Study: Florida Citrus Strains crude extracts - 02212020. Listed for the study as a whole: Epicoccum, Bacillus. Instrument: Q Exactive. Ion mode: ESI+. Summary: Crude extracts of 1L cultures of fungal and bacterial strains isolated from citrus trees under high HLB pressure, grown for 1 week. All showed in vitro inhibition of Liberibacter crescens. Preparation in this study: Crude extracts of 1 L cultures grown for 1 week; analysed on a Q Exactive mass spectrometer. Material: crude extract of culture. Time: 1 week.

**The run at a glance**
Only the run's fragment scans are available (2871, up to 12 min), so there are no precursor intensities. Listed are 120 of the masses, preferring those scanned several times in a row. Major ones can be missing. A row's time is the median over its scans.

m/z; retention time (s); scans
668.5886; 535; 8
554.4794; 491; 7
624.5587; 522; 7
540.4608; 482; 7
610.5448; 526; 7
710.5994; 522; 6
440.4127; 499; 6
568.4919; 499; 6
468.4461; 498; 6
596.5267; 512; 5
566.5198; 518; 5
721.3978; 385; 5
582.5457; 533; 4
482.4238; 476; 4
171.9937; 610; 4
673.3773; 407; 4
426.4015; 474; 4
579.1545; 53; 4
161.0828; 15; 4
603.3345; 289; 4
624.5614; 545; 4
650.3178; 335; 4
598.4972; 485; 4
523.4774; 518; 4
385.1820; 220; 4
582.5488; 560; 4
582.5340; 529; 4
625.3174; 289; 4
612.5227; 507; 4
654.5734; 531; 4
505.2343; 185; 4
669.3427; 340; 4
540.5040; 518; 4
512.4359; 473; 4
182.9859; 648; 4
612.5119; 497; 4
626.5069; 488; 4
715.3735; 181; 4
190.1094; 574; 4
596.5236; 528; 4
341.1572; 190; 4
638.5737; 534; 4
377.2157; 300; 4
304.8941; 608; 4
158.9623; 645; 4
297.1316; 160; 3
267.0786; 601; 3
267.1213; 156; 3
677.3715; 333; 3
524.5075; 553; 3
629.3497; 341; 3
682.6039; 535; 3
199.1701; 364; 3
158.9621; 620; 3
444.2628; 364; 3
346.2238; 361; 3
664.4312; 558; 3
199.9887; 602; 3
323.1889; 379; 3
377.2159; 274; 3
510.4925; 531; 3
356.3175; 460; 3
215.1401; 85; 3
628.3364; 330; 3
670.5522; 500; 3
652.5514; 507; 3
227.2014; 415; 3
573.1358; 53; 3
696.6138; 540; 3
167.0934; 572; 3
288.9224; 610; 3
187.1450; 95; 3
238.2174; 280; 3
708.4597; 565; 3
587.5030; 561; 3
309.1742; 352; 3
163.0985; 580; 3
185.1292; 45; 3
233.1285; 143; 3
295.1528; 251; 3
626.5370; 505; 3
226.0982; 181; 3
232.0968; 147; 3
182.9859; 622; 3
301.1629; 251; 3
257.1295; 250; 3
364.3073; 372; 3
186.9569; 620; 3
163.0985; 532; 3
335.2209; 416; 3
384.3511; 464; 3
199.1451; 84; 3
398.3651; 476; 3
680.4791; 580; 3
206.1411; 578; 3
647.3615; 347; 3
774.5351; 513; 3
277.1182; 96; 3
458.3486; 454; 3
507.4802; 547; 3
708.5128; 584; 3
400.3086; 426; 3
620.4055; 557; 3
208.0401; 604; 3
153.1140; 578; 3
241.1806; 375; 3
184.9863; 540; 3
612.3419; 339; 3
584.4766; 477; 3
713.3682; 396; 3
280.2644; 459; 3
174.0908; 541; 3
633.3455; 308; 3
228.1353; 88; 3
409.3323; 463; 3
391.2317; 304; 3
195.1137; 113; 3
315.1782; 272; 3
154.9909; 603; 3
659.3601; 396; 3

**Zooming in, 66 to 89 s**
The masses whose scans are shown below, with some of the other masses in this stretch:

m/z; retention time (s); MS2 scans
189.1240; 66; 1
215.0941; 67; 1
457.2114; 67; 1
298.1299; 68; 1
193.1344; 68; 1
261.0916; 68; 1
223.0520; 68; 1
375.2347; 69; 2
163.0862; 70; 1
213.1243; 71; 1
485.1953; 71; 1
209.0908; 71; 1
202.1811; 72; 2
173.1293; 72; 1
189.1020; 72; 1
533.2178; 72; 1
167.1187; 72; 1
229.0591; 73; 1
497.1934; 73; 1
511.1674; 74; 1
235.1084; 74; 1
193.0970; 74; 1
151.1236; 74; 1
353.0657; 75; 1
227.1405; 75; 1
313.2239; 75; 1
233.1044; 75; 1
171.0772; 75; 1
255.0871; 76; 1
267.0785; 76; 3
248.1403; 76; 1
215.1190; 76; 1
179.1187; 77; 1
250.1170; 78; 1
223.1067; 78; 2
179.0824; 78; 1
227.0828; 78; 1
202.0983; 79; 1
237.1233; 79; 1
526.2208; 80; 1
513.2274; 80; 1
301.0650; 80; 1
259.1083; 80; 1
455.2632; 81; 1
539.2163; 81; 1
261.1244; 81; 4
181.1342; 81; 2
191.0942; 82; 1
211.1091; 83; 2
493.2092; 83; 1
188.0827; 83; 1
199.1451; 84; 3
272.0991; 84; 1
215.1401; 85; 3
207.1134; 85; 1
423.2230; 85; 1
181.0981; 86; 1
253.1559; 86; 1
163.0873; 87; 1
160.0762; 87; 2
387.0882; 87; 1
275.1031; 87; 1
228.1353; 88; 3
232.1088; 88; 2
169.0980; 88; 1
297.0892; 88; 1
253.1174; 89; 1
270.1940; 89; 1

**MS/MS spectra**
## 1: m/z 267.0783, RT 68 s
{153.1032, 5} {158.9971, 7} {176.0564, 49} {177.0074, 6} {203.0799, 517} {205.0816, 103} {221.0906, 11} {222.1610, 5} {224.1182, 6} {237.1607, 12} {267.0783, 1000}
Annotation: Tentatively Cyclo(L-Pro-OMet), C[S+]([O-])CCC1NC(=O)C2CCCN2C1=O or a related isomer (C10H16N2O3S, [M+Na]+). (p = 0.53). Likely class: Carboxylic acids and derivatives. This ion alone may not settle the call.
Assigned peaks:
m/z 203.0799 C9H12N2NaO2+ (loss of CH4OS)
m/z 267.0783 C10H16N2NaO3S+ precursor

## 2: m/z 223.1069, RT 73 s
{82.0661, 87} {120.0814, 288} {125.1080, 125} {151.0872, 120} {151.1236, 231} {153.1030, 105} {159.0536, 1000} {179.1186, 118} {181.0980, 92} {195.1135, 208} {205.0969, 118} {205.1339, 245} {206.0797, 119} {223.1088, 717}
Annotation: Ion formula probably C9H16N2NaO3+. This ion alone may not settle the call. (p = 0.67).
Assigned peaks:
m/z 82.0661 C5H8N+
m/z 120.0814 C8H10N+
m/z 125.1080 C7H13N2+ (loss of C2H3NaO3)
m/z 151.0872 C8H11N2O+
m/z 153.1030 C8H13N2O+ (loss of CH3NaO2)
m/z 181.0980 C9H13N2O2+
m/z 206.0797 C9H13NNaO3+ (loss of NH3)
m/z 223.1088 C9H16N2NaO3+ precursor

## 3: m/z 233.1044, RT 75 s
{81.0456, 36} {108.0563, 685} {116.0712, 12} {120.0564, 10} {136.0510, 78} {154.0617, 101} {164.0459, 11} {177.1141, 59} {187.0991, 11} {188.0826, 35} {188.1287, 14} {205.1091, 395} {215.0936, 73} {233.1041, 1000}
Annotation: C11H13N4O2+; most likely C11H12N4O2 as [M+H]+. No structure assigned. (p = 0.99). Likely class: Carboxylic acids and derivatives.
Assigned peaks:
m/z 81.0456 C4H5N2+
m/z 108.0563 C5H6N3+
m/z 136.0510 C6H6N3O+ (loss of C5H7NO)
m/z 154.0617 C6H8N3O2+ (loss of C5H5N)
m/z 188.0826 C10H10N3O+ (loss of CH3NO)
m/z 205.1091 C10H13N4O+ (loss of CO)
m/z 215.0936 C11H11N4O+ (loss of H2O)
m/z 233.1041 C11H13N4O2+ precursor
Possible structures for C11H12N4O2 [M+H]+ (probability):
O=C1C(=Cc2cnc[nH]2)N=C(O)C2CCCN12 (in silico) (0.21)
not listed (0.79)

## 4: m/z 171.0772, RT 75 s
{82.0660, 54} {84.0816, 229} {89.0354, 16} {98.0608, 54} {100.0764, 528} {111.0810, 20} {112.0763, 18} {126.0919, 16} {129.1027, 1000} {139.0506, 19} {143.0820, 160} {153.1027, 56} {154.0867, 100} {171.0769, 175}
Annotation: C7H11N2O3+; most likely C7H10N2O3 as [M+H]+. No structure assigned.

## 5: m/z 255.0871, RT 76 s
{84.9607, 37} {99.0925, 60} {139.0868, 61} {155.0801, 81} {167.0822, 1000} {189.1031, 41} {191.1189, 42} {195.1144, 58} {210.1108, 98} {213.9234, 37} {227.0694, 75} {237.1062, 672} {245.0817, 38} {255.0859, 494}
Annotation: Elutes with scan 3, and the two masses fit one molecule, C11H12N4O2, as [M+H]+ there and [M+Na]+ here. That would make the ion C11H12N4NaO2+.
Assigned peaks:
m/z 139.0868 C7H11N2O+
m/z 167.0822 C8H11N2O2+ (loss of C3HN2Na)
m/z 255.0859 C11H12N4NaO2+ precursor

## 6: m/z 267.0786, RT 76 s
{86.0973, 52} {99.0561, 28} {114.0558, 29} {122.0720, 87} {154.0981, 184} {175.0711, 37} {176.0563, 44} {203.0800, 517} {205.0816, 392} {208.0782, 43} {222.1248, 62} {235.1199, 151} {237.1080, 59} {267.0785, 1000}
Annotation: C10H16N2NaO3S+; most likely C10H16N2O3S as [M+Na]+. No structure assigned. This scan alone may not settle the call. (p = 0.72).
Assigned peaks:
m/z 86.0973 C5H12N+
m/z 99.0561 C4H7N2O+
m/z 114.0558 C5H8NO2+
m/z 203.0800 C9H12N2NaO2+ (loss of CH4OS)
m/z 208.0782 C9H15NNaOS+ (loss of CHNO2)
m/z 267.0785 C10H16N2NaO3S+ precursor

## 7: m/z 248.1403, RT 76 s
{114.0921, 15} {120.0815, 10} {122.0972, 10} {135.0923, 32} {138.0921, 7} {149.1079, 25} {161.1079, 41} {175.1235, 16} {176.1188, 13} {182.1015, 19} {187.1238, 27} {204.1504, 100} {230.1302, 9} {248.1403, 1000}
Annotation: C13H18N3O2+; most likely C13H17N3O2 as [M+H]+. No structure assigned. (p = 0.94).
Assigned peaks:
m/z 114.0921 C6H12NO+
m/z 120.0815 C8H10N+
m/z 122.0972 C8H12N+
m/z 135.0923 C8H11N2+
m/z 138.0921 C8H12NO+
m/z 149.1079 C9H13N2+ (loss of C4H5NO2)
m/z 161.1079 C10H13N2+ (loss of C3H5NO2)
m/z 175.1235 C11H15N2+ (loss of C2H3NO2)
m/z 176.1188 C10H14N3+ (loss of C3H4O2)
m/z 187.1238 C12H15N2+ (loss of CH3NO2)
m/z 204.1504 C12H18N3+ (loss of CO2)
m/z 230.1302 C13H16N3O+ (loss of H2O)
m/z 248.1403 C13H18N3O2+ precursor

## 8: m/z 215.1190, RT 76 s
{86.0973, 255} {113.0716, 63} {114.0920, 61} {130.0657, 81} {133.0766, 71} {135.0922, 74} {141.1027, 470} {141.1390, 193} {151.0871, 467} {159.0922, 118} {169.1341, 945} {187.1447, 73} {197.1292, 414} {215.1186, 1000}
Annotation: Fragments with one fitting formula: 159.0922 C10H11N2+, 141.1390 C8H17N2+, 135.0922 C8H11N2+, 133.0766 C8H9N2+, 130.0657 C9H8N+.

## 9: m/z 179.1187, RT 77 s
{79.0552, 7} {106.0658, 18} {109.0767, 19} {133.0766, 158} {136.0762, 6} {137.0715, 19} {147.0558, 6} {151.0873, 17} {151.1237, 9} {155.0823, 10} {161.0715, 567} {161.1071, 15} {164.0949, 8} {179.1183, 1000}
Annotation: Composition C10H15N2O+; not identified further.

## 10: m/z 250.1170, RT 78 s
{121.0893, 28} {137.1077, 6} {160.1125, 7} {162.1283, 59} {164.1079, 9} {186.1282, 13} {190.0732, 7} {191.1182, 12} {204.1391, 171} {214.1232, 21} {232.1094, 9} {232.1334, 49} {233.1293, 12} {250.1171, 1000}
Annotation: Composition C10H17N3NaO3+; not identified further. This ion alone may not settle the call.

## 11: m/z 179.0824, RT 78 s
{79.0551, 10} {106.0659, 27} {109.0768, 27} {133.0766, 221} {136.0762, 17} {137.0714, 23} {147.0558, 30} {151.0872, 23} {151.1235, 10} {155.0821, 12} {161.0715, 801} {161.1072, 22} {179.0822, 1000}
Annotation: Composition C9H11N2O2+; not identified further. (p = 1.00).
Assigned peaks:
m/z 133.0766 C8H9N2+ (loss of CH2O2)
m/z 161.0715 C9H9N2O+ (loss of H2O)
m/z 179.0822 C9H11N2O2+ precursor

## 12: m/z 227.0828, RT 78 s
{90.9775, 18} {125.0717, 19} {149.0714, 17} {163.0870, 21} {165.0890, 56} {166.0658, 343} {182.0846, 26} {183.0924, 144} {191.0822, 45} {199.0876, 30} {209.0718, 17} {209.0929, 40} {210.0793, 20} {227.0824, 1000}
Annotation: C13H11N2O2+; most likely C13H10N2O2 as [M+H]+. No structure assigned. (p = 0.80).
Assigned peaks:
m/z 166.0658 C12H8N+ (loss of CH3NO2)
m/z 183.0924 C12H11N2+ (loss of CO2)
m/z 199.0876 C12H11N2O+ (loss of CO)
m/z 209.0718 C13H9N2O+ (loss of H2O)
m/z 227.0824 C13H11N2O2+ precursor

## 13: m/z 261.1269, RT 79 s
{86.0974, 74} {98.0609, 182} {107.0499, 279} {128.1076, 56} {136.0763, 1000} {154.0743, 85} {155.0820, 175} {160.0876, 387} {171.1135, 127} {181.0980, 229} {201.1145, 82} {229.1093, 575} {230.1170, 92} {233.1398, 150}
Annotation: Fragments with one fitting formula: 171.1135 C8H15N2O2+, 155.0820 C7H11N2O2+, 128.1076 C7H14NO+, 107.0499 C7H7O+, 98.0609 C5H8NO+, 86.0974 C5H12N+.

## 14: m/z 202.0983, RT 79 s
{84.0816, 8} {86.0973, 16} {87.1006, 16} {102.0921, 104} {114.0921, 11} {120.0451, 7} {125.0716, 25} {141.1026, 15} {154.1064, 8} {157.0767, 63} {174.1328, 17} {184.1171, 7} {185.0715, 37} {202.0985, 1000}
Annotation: Ion formula probably C11H12N3O+.

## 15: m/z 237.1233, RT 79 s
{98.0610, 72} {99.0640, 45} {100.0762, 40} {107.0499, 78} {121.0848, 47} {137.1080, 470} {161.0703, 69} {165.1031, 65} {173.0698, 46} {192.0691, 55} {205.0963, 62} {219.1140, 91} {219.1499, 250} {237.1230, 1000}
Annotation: Neutral losses: H2O to 219.1140, CH4O to 205.0963. Fragments with one fitting formula: 165.1031 C9H13N2O+, 137.1080 C8H13N2+, 107.0499 C7H7O+, 100.0762 C5H10NO+, 98.0610 C5H8NO+.

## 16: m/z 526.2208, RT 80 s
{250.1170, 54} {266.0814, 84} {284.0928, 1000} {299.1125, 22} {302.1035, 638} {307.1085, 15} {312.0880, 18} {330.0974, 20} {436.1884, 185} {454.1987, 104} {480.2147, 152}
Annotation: Ion formula probably C27H32N3O8+. (p = 0.58).
Assigned peaks:
m/z 266.0814 C16H12NO3+
m/z 284.0928 C16H14NO4+
m/z 302.1035 C16H16NO5+
m/z 436.1884 C24H26N3O5+ (loss of C3H6O3)
m/z 454.1987 C24H28N3O6+ (loss of C3H4O2)
m/z 480.2147 C26H30N3O6+ (loss of CH2O2)

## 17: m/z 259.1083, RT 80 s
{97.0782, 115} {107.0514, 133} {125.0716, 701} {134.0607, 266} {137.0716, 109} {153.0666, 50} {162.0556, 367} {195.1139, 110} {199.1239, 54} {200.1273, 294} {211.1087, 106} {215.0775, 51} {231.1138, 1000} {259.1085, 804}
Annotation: C14H15N2O3+; most likely C14H14N2O3 as [M+H]+. No structure assigned. (p = 0.88). Likely class: Carboxylic acids and derivatives.
Assigned peaks:
m/z 125.0716 C6H9N2O+
m/z 134.0607 C8H8NO+
m/z 137.0716 C7H9N2O+
m/z 153.0666 C7H9N2O2+
m/z 162.0556 C9H8NO2+ (loss of C5H7NO)
m/z 231.1138 C13H15N2O2+ (loss of CO)
m/z 259.1085 C14H15N2O3+ precursor
Possible structures for C14H14N2O3 [M+H]+ (probability):
O=C1NC(=Cc2ccc(O)cc2)C(=O)N2CCCC12 (in silico) (0.19)
not listed (0.81)

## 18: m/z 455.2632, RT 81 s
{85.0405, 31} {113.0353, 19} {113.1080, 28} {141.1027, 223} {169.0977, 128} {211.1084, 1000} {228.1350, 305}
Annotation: Ion formula probably C20H35N6O6+. (p = 0.86). Likely class: Carboxylic acids and derivatives.
Assigned peaks:
m/z 141.1027 C7H13N2O+
m/z 169.0977 C8H13N2O2+
m/z 211.1084 C10H15N2O3+
m/z 228.1350 C10H18N3O3+
Possible structures for C10H17N3O3 [2M+H]+ (probability):
CC(C)CC1NC(=O)C(CC(N)=O)NC1=O (0.11)
not listed (0.89)

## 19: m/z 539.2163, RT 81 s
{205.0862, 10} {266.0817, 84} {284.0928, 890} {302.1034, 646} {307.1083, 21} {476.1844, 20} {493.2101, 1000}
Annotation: Candidate ion formulas, none certain: C27H31N4O8+, score 0.22. Neutral losses: CH2O2 to 493.2101.

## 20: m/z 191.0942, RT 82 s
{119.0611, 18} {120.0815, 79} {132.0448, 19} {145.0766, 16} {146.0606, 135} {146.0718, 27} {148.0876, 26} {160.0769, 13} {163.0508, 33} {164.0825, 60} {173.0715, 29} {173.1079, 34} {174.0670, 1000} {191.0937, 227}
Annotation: C9H11N4O+; most likely C9H10N4O as [M+H]+. No structure assigned. (p = 0.91).
Assigned peaks:
m/z 120.0815 C8H10N+ (loss of CHN3O)
m/z 164.0825 C8H10N3O+ (loss of HCN)
m/z 174.0670 C9H8N3O+ (loss of NH3)
m/z 191.0937 C9H11N4O+ precursor

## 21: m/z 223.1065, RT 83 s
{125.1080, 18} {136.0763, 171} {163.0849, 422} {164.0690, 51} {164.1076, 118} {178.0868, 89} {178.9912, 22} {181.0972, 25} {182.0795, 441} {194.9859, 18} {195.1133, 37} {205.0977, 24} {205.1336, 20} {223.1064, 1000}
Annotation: Ion formula probably C9H16N2NaO3+. (p = 0.51).
Assigned peaks:
m/z 125.1080 C7H13N2+ (loss of C2H3NaO3)
m/z 136.0763 C8H10NO+
m/z 163.0849 C7H12N2NaO+ (loss of C2H4O2)
m/z 164.0690 C7H11NNaO2+ (loss of C2H5NO)
m/z 181.0972 C9H13N2O2+
m/z 182.0795 C7H13NNaO3+ (loss of C2H3N)
m/z 223.1064 C9H16N2NaO3+ precursor

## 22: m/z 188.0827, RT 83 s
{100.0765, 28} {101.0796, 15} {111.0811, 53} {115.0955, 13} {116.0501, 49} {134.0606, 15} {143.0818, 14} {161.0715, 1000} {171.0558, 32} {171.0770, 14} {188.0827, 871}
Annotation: C10H10N3O+; most likely C10H9N3O as [M+H]+. No structure assigned. (p = 0.91).
Assigned peaks:
m/z 116.0501 C8H6N+ (loss of C2H4N2O)
m/z 161.0715 C9H9N2O+ (loss of HCN)
m/z 188.0827 C10H10N3O+ precursor
Possible structures for C10H9N3O [M+H]+ (probability):
4-aminoquinoline-2-carboxamide, NC(=O)c1cc(N)c2ccccc2n1 (0.49)
1-aminoisoquinoline-3-carboxamide, NC(=O)c1cc2ccccc2c(N)n1 (0.07)
not listed (0.44)

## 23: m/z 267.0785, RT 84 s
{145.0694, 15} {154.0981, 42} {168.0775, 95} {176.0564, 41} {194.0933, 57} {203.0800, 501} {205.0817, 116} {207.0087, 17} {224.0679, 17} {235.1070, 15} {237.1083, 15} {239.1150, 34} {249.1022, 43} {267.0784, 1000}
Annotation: Ion formula probably C10H16N2NaO3S+. This ion alone may not settle the call. (p = 0.63).
Assigned peaks:
m/z 203.0800 C9H12N2NaO2+ (loss of CH4OS)
m/z 267.0784 C10H16N2NaO3S+ precursor

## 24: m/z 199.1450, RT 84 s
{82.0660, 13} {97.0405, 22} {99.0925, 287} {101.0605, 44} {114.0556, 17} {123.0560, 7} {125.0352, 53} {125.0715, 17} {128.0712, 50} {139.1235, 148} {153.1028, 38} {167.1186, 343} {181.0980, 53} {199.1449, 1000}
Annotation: Composition C10H19N2O2+; not identified further. (p = 0.99).
Assigned peaks:
m/z 97.0405 C4H5N2O+
m/z 99.0925 C5H11N2+
m/z 101.0605 C5H9O2+ (loss of C5H10N2)
m/z 114.0556 C5H8NO2+ (loss of C5H11N)
m/z 125.0715 C6H9N2O+ (loss of C4H10O)
m/z 128.0712 C6H10NO2+ (loss of C4H9N)
m/z 139.1235 C8H15N2+ (loss of C2H4O2)
m/z 153.1028 C8H13N2O+ (loss of C2H6O)
m/z 167.1186 C9H15N2O+ (loss of CH4O)
m/z 199.1449 C10H19N2O2+ precursor

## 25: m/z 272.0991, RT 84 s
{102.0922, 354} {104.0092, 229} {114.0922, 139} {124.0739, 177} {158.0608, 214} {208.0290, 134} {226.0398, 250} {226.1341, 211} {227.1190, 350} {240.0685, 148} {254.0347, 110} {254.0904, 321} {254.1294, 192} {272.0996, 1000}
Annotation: Unassigned.

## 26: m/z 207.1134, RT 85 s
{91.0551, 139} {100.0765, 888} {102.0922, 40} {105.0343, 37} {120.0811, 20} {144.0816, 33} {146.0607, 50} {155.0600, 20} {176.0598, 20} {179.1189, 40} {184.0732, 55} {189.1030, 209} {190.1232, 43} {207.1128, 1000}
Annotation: Composition C11H15N2O2+; not identified further. (p = 0.97).
Assigned peaks:
m/z 91.0551 C7H7+
m/z 100.0765 C5H10NO+
m/z 102.0922 C5H12NO+
m/z 105.0343 C7H5O+
m/z 146.0607 C9H8NO+ (loss of C2H7NO)
m/z 179.1189 C10H15N2O+ (loss of CO)
m/z 189.1030 C11H13N2O+ (loss of H2O)
m/z 207.1128 C11H15N2O2+ precursor

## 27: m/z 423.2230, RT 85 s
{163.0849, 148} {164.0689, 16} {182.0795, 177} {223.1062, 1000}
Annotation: Composition C18H32N4NaO6+; not identified further. (p = 0.99).
Assigned peaks:
m/z 163.0849 C7H12N2NaO+
m/z 182.0795 C7H13NNaO3+
m/z 223.1062 C9H16N2NaO3+

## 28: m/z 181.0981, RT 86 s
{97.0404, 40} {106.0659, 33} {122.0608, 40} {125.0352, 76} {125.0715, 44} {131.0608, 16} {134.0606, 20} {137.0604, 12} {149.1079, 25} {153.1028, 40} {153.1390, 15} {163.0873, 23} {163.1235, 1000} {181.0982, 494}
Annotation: Ion formula probably C9H13N2O2+.

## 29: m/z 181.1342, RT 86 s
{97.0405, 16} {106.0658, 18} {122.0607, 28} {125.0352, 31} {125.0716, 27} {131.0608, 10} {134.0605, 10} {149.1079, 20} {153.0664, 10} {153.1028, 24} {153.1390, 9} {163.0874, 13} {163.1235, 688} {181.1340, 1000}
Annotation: C10H17N2O+; most likely C10H16N2O as [M+H]+. No structure assigned. (p = 0.72).
Assigned peaks:
m/z 122.0607 C7H8NO+ (loss of C3H9N)
m/z 163.1235 C10H15N2+ (loss of H2O)
m/z 181.1340 C10H17N2O+ precursor

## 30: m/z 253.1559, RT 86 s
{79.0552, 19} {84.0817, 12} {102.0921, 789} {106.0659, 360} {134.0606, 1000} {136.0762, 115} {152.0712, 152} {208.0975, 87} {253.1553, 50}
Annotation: Ion formula probably C13H21N2O3+. This ion alone may not settle the call. (p = 0.67).
Assigned peaks:
m/z 102.0921 C5H12NO+
m/z 106.0659 C7H8N+
m/z 134.0606 C8H8NO+
m/z 136.0762 C8H10NO+
m/z 152.0712 C8H10NO2+
m/z 208.0975 C11H14NO3+ (loss of C2H7N)
m/z 253.1553 C13H21N2O3+ precursor

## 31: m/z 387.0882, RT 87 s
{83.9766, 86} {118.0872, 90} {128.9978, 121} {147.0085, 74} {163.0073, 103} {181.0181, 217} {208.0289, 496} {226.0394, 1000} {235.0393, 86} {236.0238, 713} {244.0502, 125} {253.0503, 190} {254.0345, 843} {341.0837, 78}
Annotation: Candidate ion formulas, none certain: C15H19N2O8S+, score 0.22. Fragments with one fitting formula: 118.0872 C5H12NO2+.

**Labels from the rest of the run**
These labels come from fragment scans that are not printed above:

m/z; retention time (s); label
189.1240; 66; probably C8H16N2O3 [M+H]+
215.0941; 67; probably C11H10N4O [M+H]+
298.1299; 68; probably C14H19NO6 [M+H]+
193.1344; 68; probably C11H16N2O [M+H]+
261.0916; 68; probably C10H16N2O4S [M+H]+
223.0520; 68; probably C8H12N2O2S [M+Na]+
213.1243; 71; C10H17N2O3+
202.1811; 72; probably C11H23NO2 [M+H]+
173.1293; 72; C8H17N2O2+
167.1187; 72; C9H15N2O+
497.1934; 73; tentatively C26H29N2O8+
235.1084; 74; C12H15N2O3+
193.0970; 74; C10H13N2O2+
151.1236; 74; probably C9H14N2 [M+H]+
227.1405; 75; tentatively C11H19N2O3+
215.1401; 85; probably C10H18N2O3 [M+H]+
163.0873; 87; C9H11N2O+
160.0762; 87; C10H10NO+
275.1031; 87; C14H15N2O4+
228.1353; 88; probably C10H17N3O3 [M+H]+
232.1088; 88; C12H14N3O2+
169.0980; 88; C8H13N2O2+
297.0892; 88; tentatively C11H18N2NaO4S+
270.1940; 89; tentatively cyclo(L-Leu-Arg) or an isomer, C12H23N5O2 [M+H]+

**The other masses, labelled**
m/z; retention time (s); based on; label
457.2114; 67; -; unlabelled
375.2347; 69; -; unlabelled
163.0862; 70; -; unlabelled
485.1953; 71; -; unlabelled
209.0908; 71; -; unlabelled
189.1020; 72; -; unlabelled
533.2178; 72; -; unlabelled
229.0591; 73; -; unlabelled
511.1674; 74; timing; probably [2M+Na]+ of the molecule that gives 267.0785 (tentatively Cyclo(L-Pro-OMet) or an isomer)
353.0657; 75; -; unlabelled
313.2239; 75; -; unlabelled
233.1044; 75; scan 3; probably C11H12N4O2 [M+H]+
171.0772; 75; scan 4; probably C7H10N2O3 [M+H]+
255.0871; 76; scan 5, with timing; probably [M+Na]+ of the molecule that gives 233.1044 (C11H12N4O2)
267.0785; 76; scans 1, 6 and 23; tentatively Cyclo(L-Pro-OMet) or an isomer, C10H16N2O3S [M+Na]+
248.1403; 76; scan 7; probably C13H17N3O2 [M+H]+
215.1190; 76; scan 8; unlabelled
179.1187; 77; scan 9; probably C10H15N2O+
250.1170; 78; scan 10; probably C10H17N3NaO3+
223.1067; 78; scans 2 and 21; tentatively C9H16N2NaO3+
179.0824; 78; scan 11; C9H11N2O2+
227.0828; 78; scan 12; probably C13H10N2O2 [M+H]+
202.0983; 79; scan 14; tentatively C11H12N3O+
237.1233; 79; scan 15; unlabelled
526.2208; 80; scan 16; tentatively C27H32N3O8+
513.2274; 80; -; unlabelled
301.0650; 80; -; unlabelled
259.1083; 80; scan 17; probably C14H14N2O3 [M+H]+
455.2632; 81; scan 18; tentatively C20H35N6O6+
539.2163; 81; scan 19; unlabelled
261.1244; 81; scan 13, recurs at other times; unlabelled (perhaps background, or a peak's tail)
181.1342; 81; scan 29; probably C10H16N2O [M+H]+
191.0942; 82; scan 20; probably C9H10N4O [M+H]+
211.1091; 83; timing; probably [M+H-NH3]+ of the molecule that gives 228.1353 (C10H17N3O3)
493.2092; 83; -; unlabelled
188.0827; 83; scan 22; probably C10H9N3O [M+H]+
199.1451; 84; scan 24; C10H19N2O2+
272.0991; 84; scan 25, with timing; probably [M+2Na-H]+ of the molecule that gives 228.1353 (C10H17N3O3)
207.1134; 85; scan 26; C11H15N2O2+
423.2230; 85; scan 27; C18H32N4NaO6+
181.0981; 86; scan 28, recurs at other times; tentatively C9H13N2O2+ (perhaps background, or a peak's tail)
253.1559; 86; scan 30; tentatively C13H21N2O3+
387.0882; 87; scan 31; unlabelled
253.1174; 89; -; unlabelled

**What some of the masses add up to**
- At 75 s, 2 masses probably come from one molecule, C11H12N4O2: 233.1044 [M+H]+ and 255.0871 [M+Na]+.
- At 76 s, 2 masses probably come from one molecule, tentatively Cyclo(L-Pro-OMet) or an isomer (C10H16N2O3S): 267.0785 [M+Na]+ and 511.1674 [2M+Na]+.
- At 88 s, 3 masses probably come from one molecule, C10H17N3O3: 228.1353 [M+H]+, 272.0991 [M+2Na-H]+ and 211.1091 [M+H-NH3]+.